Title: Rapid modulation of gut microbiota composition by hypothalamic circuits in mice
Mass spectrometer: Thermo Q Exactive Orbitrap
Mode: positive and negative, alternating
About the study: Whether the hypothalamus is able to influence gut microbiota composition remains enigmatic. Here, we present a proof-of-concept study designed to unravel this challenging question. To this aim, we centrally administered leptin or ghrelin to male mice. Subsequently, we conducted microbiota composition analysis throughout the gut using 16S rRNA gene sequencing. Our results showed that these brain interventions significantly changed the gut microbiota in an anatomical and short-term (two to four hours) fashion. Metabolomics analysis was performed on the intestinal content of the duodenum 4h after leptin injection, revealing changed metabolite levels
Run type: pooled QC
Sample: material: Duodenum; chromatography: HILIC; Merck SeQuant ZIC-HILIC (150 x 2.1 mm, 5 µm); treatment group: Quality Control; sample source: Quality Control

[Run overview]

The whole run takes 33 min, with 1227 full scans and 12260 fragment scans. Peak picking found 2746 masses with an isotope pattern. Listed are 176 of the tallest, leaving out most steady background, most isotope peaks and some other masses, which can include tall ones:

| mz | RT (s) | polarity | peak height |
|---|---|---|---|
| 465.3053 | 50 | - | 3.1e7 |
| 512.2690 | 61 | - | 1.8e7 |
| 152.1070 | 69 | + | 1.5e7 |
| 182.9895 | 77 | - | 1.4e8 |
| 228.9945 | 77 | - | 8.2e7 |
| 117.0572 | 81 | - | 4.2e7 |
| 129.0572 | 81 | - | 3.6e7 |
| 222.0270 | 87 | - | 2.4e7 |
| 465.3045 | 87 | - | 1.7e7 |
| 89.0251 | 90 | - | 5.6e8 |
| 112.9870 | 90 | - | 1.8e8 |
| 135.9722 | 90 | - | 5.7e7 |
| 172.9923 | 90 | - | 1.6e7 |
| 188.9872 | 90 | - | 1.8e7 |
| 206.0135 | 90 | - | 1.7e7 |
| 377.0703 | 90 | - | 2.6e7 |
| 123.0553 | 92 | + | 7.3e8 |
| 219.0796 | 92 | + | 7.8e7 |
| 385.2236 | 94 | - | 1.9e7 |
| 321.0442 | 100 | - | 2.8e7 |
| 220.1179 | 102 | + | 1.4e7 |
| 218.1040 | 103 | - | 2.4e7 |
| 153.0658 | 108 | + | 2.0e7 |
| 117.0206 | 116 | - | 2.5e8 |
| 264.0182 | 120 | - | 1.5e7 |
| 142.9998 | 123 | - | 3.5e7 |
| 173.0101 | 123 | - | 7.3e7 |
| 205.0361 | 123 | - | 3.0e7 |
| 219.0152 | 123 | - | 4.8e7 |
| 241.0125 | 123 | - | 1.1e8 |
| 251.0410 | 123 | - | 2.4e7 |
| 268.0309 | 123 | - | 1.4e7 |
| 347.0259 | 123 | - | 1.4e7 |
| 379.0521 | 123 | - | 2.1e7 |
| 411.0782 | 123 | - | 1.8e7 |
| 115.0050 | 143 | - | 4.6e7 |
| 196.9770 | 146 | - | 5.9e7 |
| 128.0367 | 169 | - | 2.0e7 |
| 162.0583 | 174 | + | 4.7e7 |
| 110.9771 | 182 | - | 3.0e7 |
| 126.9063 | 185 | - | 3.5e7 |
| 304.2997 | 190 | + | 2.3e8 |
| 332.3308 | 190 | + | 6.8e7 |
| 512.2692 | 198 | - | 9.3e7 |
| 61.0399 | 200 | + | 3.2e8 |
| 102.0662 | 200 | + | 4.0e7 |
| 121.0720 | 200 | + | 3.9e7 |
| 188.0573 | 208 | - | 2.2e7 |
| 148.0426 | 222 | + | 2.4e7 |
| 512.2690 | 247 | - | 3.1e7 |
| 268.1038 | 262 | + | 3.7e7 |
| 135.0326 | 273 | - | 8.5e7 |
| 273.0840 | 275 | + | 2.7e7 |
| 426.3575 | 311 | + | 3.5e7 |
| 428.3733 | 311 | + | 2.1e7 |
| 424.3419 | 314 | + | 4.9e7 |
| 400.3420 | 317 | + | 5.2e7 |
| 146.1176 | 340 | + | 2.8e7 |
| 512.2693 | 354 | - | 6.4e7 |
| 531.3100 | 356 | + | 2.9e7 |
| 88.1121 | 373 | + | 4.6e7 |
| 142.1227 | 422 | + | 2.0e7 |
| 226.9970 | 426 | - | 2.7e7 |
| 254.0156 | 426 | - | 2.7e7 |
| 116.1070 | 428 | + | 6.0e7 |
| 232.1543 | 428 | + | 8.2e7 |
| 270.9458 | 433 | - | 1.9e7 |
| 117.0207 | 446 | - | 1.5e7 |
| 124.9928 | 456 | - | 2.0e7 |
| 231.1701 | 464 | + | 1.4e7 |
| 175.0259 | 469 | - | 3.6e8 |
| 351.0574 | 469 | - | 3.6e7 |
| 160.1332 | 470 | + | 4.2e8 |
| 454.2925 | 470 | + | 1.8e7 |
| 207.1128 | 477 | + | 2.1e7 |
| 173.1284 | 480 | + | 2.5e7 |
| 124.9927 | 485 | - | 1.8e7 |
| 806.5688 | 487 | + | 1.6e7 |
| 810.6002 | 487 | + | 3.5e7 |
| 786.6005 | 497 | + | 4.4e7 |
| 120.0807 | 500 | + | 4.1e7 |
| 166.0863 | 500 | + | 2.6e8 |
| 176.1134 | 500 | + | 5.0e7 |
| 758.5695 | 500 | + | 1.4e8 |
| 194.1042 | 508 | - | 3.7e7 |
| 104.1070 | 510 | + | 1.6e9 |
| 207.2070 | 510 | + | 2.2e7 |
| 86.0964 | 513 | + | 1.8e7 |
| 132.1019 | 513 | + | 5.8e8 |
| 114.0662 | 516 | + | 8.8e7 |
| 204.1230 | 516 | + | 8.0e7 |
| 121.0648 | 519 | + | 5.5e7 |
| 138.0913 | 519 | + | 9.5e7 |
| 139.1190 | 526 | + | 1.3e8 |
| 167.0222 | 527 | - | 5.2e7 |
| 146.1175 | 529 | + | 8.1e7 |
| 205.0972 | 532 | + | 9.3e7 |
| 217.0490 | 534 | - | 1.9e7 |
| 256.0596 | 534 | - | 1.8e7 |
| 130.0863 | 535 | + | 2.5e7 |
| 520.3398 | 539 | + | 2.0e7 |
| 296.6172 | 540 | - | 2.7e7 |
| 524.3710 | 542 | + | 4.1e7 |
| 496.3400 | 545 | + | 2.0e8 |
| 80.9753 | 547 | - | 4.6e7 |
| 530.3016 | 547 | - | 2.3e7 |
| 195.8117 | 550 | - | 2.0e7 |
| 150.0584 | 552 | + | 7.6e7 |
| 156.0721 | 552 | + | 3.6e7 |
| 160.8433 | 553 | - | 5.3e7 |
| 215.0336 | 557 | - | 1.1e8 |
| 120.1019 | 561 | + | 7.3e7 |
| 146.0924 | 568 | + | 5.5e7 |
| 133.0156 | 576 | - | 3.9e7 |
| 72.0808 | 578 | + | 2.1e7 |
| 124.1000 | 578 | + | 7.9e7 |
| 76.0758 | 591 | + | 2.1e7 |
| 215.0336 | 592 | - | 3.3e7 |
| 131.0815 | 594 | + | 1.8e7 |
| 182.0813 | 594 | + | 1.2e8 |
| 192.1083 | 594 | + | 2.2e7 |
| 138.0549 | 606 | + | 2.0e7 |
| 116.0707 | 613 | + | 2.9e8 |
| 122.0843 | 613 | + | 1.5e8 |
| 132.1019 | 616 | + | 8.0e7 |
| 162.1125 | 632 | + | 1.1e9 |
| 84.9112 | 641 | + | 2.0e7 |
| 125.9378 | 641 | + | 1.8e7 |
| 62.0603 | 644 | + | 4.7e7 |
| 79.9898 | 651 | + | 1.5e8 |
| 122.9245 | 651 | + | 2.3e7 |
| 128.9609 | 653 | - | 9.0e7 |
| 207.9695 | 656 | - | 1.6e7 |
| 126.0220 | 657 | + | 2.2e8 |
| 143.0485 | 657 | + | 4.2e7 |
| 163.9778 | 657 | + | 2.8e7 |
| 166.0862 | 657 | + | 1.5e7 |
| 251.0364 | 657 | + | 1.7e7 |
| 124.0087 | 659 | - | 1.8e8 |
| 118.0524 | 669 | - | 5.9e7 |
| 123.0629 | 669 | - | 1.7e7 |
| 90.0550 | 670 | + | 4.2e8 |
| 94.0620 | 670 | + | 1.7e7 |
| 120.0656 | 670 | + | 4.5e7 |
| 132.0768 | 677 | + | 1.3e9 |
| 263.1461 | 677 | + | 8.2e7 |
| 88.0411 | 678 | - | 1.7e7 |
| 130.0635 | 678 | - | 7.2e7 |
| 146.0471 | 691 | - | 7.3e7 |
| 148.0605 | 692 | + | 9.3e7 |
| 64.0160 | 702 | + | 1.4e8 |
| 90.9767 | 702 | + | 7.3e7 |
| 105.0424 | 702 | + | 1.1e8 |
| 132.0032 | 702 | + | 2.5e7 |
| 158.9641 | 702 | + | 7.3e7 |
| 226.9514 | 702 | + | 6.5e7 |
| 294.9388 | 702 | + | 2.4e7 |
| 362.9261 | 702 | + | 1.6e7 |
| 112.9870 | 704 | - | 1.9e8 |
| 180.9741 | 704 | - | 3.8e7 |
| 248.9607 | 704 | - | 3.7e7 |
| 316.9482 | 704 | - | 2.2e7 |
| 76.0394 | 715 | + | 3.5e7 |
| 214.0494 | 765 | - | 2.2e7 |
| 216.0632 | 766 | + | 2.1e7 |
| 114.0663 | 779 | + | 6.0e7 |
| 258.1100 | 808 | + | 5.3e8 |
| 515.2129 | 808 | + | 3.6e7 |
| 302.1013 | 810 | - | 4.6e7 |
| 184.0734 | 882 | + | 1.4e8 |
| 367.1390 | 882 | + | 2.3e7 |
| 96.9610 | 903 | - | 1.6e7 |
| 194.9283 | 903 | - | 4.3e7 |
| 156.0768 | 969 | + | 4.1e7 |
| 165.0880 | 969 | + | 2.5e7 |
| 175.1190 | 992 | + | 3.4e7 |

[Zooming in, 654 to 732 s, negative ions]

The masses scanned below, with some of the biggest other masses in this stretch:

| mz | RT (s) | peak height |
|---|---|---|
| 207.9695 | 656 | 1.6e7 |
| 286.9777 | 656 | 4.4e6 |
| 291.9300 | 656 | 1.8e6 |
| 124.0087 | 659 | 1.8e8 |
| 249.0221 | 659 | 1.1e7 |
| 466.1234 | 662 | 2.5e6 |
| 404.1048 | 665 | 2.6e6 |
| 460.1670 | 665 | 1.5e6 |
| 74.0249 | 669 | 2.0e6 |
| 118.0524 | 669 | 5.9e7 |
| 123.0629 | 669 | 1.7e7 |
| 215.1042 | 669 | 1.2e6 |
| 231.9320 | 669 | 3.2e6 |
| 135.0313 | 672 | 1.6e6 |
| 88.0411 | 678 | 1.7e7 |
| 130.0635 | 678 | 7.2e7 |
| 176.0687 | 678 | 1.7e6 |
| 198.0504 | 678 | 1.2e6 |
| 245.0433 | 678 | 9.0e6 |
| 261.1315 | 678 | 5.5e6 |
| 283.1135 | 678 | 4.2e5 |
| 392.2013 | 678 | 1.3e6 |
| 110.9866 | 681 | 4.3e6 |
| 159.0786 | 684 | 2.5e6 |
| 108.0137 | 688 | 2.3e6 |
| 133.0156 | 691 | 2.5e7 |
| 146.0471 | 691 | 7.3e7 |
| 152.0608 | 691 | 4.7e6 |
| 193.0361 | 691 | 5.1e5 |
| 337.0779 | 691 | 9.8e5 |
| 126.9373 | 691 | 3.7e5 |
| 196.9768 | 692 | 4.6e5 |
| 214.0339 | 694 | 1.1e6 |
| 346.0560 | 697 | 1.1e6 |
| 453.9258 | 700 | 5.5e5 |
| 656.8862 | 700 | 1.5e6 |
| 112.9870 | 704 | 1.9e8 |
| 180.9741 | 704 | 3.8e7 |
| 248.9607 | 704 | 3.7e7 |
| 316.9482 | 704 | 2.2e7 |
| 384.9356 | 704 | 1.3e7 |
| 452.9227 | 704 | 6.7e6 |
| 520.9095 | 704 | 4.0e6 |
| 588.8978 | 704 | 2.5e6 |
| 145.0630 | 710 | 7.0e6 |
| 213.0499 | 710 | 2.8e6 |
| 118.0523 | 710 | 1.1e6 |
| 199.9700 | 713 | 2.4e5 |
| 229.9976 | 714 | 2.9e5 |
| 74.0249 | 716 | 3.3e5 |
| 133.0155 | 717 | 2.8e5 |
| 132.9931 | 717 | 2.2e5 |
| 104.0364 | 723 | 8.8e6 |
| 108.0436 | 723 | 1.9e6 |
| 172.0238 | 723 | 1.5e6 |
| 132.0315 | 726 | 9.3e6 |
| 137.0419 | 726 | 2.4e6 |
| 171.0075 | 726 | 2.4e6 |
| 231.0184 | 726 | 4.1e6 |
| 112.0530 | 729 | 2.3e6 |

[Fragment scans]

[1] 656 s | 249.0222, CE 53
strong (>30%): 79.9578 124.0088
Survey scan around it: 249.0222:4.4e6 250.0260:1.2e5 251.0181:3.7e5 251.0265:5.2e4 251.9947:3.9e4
The ion is C4H13N2O6S2-. Confidence 0.95.

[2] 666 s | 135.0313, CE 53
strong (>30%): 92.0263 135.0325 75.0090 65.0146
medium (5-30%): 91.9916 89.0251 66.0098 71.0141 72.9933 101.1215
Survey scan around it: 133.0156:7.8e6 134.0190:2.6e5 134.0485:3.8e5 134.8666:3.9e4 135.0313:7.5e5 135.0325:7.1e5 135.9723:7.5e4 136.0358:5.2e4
The ion is C5H3N4O-. Confidence 1.00.
Peak assignments:
m/z 65.0146 C3HN2- (loss of C2H2N2O)
m/z 92.0263 C4H2N3- (loss of HNCO)
m/z 135.0325 C5H3N4O- (precursor)

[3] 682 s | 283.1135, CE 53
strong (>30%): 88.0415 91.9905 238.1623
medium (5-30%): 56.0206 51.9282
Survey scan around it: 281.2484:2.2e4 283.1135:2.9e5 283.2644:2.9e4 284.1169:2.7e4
Tentative composition C8H16N6NaO4-. Another ion of the same compound would help confirm this.

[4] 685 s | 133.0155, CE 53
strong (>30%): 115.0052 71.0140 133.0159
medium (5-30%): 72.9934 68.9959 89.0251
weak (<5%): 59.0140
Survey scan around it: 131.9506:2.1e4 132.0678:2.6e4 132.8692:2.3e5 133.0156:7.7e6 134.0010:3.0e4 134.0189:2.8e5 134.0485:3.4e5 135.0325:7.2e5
Tentative composition C5HN4O-. This scan alone may not settle the call.

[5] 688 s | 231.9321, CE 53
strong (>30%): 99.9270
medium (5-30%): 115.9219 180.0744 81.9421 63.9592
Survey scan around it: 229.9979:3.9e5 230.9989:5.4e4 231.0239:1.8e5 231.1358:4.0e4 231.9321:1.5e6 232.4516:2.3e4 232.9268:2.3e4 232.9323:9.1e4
Likely inorganic or metal-containing ion. Confidence 0.65.

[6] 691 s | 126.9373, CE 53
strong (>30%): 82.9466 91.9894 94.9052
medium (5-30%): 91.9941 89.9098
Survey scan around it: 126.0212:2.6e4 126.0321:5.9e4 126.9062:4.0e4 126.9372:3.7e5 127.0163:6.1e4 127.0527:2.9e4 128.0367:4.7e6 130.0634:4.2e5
Likely inorganic or metal-containing ion. Confidence 0.65.

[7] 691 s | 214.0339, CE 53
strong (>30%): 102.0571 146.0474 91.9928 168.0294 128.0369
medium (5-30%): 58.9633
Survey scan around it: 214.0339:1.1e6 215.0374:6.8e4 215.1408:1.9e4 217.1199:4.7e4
Mass differences fit CH2O2 to 168.0294. Small ions: 146.0474 C6H4N5-. No formula scored well. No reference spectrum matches.

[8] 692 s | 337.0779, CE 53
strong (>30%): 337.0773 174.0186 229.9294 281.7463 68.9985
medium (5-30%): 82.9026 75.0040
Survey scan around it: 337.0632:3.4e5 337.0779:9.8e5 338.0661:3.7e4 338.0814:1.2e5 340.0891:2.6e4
Tentative composition C12H17O11-.

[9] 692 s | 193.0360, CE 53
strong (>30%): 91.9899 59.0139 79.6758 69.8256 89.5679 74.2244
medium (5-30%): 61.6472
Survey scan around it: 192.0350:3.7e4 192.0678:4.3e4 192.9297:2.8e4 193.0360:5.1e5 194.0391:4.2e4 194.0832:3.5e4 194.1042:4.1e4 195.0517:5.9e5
Tentative composition C6H9O7-. This scan alone may not settle the call. Much of the strong signal is not assigned to this ion.

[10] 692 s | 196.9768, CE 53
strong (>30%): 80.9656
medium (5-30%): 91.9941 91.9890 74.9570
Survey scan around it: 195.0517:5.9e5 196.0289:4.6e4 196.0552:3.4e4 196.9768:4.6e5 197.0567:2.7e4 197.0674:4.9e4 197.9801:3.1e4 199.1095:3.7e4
Likely inorganic or metal-containing ion. Confidence 0.65.

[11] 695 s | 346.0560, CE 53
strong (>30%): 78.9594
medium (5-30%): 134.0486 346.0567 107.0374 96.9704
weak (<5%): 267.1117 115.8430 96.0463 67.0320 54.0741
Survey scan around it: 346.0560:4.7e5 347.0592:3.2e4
[M-H]- of C10H14N5O7P, probably adenosine 5'-monophosphate, Nc1ncnc2c1ncn2C1OC(COP(=O)(O)O)C(O)C1O. Confidence 0.84.
Chance of each structure for C10H14N5O7P [M-H]-:
0.84 adenosine 5'-monophosphate, Nc1ncnc2c1ncn2C1OC(COP(=O)(O)O)C(O)C1O
0.16 something else
Peak assignments:
m/z 78.9594 O3P- metaphosphate
m/z 96.9704 H2O4P- dihydrogen phosphate
m/z 346.0567 C10H13N5O7P- (precursor)

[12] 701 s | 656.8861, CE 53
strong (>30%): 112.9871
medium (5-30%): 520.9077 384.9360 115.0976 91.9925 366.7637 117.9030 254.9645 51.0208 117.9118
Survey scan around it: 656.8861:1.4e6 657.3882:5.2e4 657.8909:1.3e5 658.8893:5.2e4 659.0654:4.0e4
Likely inorganic or metal-containing ion. Confidence 0.80.

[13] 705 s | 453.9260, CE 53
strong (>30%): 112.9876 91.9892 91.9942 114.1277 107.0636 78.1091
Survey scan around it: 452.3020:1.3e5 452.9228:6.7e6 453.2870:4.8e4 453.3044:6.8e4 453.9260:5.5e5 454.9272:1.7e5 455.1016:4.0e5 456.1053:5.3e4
Likely inorganic or metal-containing ion. This scan alone may not settle the call. Confidence 0.78.

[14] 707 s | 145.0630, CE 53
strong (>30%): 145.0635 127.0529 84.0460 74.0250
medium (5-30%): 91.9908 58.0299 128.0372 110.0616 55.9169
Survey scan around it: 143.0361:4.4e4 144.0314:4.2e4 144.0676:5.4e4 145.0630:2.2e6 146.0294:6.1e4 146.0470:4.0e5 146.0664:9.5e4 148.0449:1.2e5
Mass differences fit NH3 to 128.0372, H2O to 127.0529. Small ions: 84.0460 C4H6NO-, 74.0250 C2H4NO2-, 58.0299 C2H4NO-. Often a marker: 74.0250 (glycinate); isomers are possible. No formula scored well. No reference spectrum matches.

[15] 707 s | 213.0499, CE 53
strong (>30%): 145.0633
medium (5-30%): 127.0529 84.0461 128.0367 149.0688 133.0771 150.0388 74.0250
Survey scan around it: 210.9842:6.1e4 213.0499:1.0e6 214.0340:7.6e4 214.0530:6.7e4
Small ions: 74.0250 C2H4NO2-. No formula scored well. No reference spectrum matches.

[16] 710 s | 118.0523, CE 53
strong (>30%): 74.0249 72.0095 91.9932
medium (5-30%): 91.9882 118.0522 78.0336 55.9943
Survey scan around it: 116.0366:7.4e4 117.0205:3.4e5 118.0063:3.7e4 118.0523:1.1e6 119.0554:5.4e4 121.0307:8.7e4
Mass differences fit C2H6O to 72.0095. Small ions: 74.0249 C2H4NO2-, 72.0095 C2H2NO2-. Often a marker: 74.0249 (glycinate); isomers are possible. No formula scored well. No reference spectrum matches.

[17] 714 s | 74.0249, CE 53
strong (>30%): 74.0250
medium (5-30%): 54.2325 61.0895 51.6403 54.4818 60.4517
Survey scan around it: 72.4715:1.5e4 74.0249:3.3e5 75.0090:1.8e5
Tentative composition C2H4NO2-. Possibly formed in the source.

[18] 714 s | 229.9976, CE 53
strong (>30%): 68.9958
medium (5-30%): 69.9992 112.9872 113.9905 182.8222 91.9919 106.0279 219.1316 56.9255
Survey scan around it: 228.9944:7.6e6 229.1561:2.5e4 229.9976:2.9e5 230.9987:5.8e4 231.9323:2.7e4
The ion is C4H3F6O4-. Confidence 0.94. Likely class: Organooxygen compounds. The selected precursor is its M+1 isotope peak.

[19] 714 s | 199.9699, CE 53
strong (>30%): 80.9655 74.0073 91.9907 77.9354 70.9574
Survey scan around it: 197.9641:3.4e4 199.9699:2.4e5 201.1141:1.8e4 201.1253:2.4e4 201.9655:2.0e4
Ion C3H6NO5S2-, likely [M-H]- of C3H7NO5S2; structure open. This scan alone may not settle the call. Confidence 0.78.
Chance of each structure for C3H7NO5S2 [M-H]-:
0.29 Cysteine-S-sulfate, NC(CSS(=O)(=O)O)C(=O)O
0.71 something else
Peak assignments:
m/z 74.0073 C2H4NS-
m/z 80.9655 HO3S-

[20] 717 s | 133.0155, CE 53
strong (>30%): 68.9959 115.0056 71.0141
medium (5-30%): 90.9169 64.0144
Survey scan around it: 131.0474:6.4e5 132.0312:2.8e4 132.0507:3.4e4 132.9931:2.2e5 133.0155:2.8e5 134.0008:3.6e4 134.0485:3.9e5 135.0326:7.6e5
Tentative composition C5HN4O-. This scan alone may not settle the call. Much of the strong signal is not assigned to this ion.

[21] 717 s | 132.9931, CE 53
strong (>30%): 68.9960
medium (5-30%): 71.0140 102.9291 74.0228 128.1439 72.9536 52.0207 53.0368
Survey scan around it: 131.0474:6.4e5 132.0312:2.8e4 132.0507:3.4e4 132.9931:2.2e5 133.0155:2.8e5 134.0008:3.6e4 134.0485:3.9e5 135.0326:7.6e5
Small ions: 71.0140 C3H3O2-. No formula scored well. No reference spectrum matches. The spectrum may be mixed.

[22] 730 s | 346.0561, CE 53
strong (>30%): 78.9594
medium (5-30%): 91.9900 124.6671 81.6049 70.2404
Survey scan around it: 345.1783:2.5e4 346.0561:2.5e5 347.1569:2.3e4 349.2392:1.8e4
[M-H]- of C10H14N5O7P, probably adenosine 5'-monophosphate, Nc1ncnc2c1ncn2C1OC(COP(=O)(O)O)C(O)C1O. This scan alone may not settle the call. Confidence 0.80.
Chance of each structure for C10H14N5O7P [M-H]-:
0.80 adenosine 5'-monophosphate, Nc1ncnc2c1ncn2C1OC(COP(=O)(O)O)C(O)C1O
0.20 something else
Peak assignments:
m/z 78.9594 O3P- metaphosphate

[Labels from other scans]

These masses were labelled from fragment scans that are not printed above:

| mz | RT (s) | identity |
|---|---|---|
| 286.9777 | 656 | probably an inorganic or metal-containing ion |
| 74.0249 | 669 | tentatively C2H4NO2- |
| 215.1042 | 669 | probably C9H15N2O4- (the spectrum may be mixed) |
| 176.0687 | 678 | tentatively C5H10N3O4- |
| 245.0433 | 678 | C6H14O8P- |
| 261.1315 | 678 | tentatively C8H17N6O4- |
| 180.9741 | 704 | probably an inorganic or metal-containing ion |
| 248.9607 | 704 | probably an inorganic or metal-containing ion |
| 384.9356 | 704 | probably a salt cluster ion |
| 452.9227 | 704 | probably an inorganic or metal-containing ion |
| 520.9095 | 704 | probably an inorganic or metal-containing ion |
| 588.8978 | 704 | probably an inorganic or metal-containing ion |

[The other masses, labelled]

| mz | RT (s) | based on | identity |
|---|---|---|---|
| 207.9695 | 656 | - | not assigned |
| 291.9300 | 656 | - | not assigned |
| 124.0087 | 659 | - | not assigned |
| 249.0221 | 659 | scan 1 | C4H13N2O6S2- |
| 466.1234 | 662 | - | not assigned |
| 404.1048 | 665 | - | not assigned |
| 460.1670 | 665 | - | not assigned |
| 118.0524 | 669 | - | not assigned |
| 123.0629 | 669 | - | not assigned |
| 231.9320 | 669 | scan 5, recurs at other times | probably an inorganic or metal-containing ion (perhaps background, or a peak's tail) |
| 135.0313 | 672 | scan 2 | C5H3N4O- |
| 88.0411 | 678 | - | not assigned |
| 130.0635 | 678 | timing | probably [M-H]- of the molecule that gives 176.0687 (tentatively C4H9N3O2) |
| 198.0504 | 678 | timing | probably [M-H+HCOONa]- of the molecule that gives 176.0687 (tentatively C4H9N3O2) |
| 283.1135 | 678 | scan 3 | tentatively C8H16N6NaO4- |
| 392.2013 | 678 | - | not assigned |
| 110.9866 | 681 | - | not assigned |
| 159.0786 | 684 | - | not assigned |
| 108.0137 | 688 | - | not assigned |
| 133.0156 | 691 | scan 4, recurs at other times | tentatively C5HN4O- (perhaps background, or a peak's tail) |
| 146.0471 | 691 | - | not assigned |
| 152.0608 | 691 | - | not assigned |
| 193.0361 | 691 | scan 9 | tentatively C6H9O7- (the spectrum may be mixed) |
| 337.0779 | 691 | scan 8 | tentatively C12H17O11- |
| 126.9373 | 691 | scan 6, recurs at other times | probably an inorganic or metal-containing ion (perhaps background, or a peak's tail) |
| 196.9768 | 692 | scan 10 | probably an inorganic or metal-containing ion |
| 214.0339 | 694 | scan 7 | not assigned |
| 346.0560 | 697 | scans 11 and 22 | likely adenosine 5'-monophosphate, C10H14N5O7P [M-H]- |
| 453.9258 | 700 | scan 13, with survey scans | probably an isotope peak of 452.9227 |
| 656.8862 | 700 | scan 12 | probably an inorganic or metal-containing ion |
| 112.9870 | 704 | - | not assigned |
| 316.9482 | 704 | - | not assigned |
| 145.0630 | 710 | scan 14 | not assigned |
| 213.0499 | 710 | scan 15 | not assigned |
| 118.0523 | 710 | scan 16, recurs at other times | not assigned (perhaps background, or a peak's tail) |
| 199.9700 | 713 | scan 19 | probably C3H7NO5S2 [M-H]- |
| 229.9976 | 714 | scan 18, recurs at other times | perhaps an isotope peak of C4H3F6O4- (perhaps background, or a peak's tail) |
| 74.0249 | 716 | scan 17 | tentatively C2H4NO2- |
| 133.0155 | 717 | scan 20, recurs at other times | tentatively C5HN4O- (the spectrum may be mixed) (perhaps background, or a peak's tail) |
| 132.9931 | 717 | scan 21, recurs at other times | not assigned (perhaps background, or a peak's tail) |
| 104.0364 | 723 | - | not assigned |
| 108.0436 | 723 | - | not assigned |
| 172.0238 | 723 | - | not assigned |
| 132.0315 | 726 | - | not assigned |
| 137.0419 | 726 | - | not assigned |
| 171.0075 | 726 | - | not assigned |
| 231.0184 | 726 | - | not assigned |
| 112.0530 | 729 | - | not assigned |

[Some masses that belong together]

- At 678 s, 3 masses probably come from one molecule, C4H9N3O2: 176.0687 [M+HCOO]-, 130.0635 [M-H]- and 198.0504 [M-H+HCOONa]-.